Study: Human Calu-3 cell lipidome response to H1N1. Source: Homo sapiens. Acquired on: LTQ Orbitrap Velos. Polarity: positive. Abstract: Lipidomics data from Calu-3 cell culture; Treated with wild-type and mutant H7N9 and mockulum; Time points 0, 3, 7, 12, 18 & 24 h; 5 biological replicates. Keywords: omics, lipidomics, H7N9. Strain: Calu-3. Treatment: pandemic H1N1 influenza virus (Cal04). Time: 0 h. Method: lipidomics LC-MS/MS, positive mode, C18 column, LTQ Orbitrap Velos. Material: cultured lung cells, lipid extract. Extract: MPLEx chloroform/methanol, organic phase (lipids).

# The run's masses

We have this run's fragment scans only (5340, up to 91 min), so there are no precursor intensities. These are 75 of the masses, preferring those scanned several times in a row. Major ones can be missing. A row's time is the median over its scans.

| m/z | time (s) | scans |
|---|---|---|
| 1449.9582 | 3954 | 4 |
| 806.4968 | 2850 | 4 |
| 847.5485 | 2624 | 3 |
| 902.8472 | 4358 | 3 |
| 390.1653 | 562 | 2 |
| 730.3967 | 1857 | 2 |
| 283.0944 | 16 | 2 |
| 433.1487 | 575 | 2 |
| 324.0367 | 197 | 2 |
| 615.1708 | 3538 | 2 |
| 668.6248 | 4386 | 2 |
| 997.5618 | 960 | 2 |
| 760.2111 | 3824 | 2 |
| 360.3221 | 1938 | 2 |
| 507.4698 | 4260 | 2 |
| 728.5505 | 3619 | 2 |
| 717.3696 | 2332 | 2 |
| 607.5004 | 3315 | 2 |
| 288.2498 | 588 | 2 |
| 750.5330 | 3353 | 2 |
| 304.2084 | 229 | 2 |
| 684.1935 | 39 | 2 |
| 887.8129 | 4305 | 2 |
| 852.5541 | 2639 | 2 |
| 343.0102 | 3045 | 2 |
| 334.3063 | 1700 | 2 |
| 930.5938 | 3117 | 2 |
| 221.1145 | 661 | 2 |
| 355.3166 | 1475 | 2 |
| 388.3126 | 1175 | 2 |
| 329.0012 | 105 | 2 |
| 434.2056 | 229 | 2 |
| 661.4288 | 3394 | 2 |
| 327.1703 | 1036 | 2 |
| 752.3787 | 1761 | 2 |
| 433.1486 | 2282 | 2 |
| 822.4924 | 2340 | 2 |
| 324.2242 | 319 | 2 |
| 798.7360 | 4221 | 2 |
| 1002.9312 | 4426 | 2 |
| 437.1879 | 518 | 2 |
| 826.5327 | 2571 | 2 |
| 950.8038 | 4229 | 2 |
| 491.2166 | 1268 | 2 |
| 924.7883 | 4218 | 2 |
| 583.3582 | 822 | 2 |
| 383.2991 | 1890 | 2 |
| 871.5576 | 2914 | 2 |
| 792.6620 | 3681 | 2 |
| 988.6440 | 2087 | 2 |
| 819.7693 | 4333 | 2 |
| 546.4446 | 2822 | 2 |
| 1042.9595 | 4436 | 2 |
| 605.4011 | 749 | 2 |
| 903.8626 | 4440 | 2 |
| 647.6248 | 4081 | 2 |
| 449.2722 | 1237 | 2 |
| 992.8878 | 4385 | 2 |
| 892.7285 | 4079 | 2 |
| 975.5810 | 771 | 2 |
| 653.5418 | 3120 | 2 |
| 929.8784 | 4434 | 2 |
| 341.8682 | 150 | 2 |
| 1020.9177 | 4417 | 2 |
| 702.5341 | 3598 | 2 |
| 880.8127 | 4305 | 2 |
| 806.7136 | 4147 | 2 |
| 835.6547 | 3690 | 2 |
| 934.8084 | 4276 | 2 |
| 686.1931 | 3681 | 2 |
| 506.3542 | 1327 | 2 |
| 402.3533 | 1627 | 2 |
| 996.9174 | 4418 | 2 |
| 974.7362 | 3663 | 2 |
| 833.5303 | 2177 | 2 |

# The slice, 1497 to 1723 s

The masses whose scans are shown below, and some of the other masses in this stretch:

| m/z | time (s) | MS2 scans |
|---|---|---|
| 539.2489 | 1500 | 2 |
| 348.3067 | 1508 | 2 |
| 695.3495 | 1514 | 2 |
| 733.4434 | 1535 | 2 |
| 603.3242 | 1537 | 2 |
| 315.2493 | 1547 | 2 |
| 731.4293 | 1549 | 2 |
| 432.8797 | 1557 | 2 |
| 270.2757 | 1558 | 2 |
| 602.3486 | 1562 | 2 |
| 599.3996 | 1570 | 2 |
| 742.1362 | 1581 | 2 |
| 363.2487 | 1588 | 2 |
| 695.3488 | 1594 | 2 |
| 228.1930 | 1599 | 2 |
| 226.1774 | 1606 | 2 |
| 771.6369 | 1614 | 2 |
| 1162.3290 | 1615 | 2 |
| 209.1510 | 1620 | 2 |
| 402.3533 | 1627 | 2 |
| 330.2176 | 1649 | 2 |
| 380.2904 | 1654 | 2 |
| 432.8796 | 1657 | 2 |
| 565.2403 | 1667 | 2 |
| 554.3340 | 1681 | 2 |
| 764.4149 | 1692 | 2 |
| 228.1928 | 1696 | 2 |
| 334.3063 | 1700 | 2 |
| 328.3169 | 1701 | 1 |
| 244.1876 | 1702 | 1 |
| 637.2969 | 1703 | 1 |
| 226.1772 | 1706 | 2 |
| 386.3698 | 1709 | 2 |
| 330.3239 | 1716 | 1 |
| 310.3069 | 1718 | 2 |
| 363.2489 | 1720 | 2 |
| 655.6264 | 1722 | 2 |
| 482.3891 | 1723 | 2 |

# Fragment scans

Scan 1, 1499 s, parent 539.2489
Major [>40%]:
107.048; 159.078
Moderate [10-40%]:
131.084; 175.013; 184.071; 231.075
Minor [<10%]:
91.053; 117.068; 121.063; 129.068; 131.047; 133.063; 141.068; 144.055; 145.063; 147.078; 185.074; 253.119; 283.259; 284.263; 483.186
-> [M+Na]+ of C29H35F3N2O3, probably Siponimod, CCc1cc(C(C)=NOCc2ccc(C3CCCCC3)c(C(F)(F)F)c2)ccc1CN1CC(C(=O)O)C1. A better scan would help confirm this.
Annotated peaks:
159.078 C9H12NaO+
Chance of each structure for C29H35F3N2O3 [M+Na]+:
Siponimod, CCc1cc(C(C)=NOCc2ccc(C3CCCCC3)c(C(F)(F)F)c2)ccc1CN1CC(C(=O)O)C1 0.75
other 0.25

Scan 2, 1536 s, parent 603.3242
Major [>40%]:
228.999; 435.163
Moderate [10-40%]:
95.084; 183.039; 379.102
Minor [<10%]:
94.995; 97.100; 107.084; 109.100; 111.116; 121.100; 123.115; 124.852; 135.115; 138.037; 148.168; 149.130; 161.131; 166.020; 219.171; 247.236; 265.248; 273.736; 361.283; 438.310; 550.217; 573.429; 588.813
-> Candidate ion formulas, none certain: C30H48N2NaO9+ 0.11.

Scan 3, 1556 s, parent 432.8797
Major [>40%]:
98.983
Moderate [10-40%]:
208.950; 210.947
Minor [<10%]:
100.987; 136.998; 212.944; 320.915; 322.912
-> Likely inorganic or metal-containing ion.

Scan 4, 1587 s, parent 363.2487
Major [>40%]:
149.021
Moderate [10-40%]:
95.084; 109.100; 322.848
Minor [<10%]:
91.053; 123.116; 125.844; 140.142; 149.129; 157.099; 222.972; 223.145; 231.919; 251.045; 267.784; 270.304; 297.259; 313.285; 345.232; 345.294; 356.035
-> Best ion formula, uncertain: C20H36NaO4+. A better scan would help confirm this.
Annotated peaks:
91.053 C7H7+
149.021 C6H6NaO3+

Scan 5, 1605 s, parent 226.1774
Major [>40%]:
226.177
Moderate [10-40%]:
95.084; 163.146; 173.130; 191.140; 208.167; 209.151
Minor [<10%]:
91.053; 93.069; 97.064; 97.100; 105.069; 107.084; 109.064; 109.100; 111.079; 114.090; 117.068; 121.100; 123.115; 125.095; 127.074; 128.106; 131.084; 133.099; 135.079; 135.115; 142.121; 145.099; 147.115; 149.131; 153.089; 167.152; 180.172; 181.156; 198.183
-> Precursor loses NH3 to 209.151, H2O to 208.167, H2O + NH3 to 191.140, CH2O2 to 180.172.

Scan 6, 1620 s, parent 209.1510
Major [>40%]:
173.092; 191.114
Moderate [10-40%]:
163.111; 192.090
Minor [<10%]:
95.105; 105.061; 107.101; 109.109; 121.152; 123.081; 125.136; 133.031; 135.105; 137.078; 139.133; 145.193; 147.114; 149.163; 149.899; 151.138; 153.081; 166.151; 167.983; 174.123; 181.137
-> Unassigned.

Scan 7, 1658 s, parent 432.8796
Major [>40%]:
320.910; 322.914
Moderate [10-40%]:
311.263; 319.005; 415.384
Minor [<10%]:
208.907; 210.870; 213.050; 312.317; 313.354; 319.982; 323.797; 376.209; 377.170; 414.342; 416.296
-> Likely inorganic or metal-containing ion. A better scan would help confirm this.

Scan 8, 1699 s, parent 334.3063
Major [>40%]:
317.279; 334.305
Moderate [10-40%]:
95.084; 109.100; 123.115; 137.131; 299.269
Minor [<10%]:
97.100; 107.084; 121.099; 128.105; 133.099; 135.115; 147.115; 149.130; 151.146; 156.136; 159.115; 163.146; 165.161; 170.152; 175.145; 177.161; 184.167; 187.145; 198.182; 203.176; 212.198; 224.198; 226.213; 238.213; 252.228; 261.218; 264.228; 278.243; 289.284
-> Candidate ion formulas, none certain: C17H40N3O3+ 0.27. Precursor loses NH3 to 317.279, H2O + NH3 to 299.269.

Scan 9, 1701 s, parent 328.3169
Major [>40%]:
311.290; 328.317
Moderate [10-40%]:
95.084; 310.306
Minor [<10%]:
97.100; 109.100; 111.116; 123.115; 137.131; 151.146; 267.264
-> Precursor loses NH3 to 311.290, H2O to 310.306.

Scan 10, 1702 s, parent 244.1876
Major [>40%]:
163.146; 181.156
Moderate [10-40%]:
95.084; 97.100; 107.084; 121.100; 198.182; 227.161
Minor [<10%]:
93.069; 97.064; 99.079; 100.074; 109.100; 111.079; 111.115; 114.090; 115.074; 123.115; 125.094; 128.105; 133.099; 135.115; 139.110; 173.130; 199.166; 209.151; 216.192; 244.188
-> Precursor loses NH3 to 227.161, CH2O2 to 198.182.

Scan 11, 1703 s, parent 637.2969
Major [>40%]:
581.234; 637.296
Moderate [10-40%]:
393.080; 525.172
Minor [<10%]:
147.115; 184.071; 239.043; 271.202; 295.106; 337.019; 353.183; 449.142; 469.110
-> Candidate ion formulas, none certain: C31H45N2O12+ 0.12. Precursor loses C4H8 to 581.234.

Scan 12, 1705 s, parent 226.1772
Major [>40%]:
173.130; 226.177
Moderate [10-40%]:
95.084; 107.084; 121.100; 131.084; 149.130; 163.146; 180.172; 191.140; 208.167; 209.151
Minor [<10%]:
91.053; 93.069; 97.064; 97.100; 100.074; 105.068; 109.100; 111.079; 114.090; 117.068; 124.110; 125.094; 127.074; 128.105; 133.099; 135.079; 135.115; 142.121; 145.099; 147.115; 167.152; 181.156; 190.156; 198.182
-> Precursor loses NH3 to 209.151, H2O to 208.167, H2O + NH3 to 191.140, CH2O2 to 180.172.

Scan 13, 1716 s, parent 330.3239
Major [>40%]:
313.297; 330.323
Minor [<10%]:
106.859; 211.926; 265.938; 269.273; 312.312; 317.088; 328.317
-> Precursor loses NH3 to 313.297, H2O to 312.312.

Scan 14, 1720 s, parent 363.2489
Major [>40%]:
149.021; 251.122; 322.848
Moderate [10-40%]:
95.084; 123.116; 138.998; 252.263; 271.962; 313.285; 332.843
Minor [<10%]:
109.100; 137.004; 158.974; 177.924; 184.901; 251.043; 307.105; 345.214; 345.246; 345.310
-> Best ion formula, uncertain: C20H36NaO4+. A better scan would help confirm this.

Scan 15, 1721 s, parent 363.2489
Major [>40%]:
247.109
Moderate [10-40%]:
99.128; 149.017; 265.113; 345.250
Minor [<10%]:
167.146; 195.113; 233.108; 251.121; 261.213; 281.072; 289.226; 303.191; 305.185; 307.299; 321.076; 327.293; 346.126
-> Best ion formula, uncertain: C20H36NaO4+. A better scan would help confirm this. Much of the strong signal is not assigned to this ion.

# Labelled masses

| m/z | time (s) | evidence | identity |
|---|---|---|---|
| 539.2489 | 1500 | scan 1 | likely Siponimod, C29H35F3N2O3 [M+Na]+ |
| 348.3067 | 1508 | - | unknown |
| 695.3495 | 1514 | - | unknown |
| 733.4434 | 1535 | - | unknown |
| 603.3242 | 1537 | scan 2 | unknown |
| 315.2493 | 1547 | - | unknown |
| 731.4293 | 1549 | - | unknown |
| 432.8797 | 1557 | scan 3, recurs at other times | probably an inorganic or metal-containing ion (perhaps background, or a peak's tail) |
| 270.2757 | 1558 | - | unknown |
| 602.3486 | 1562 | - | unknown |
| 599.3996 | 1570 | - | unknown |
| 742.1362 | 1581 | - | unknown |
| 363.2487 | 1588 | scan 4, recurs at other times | tentatively C20H36NaO4+ (perhaps background, or a peak's tail) |
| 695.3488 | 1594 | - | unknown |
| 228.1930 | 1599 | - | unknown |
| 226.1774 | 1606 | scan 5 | unknown |
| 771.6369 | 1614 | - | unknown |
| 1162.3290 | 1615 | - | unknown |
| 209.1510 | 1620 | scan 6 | unknown |
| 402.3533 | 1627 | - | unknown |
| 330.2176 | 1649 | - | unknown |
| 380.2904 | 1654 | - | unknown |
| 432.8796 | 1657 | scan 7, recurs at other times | probably an inorganic or metal-containing ion (perhaps background, or a peak's tail) |
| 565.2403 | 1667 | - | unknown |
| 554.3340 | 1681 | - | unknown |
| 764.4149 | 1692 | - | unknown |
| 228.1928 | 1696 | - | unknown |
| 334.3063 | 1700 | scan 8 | unknown |
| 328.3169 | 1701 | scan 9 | unknown |
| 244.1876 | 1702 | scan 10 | unknown |
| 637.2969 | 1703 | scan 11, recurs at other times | unknown (perhaps background, or a peak's tail) |
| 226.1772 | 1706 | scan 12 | unknown |
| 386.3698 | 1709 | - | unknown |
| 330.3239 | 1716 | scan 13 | unknown |
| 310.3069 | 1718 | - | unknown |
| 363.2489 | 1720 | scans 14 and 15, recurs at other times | tentatively C20H36NaO4+ (perhaps background, or a peak's tail) |
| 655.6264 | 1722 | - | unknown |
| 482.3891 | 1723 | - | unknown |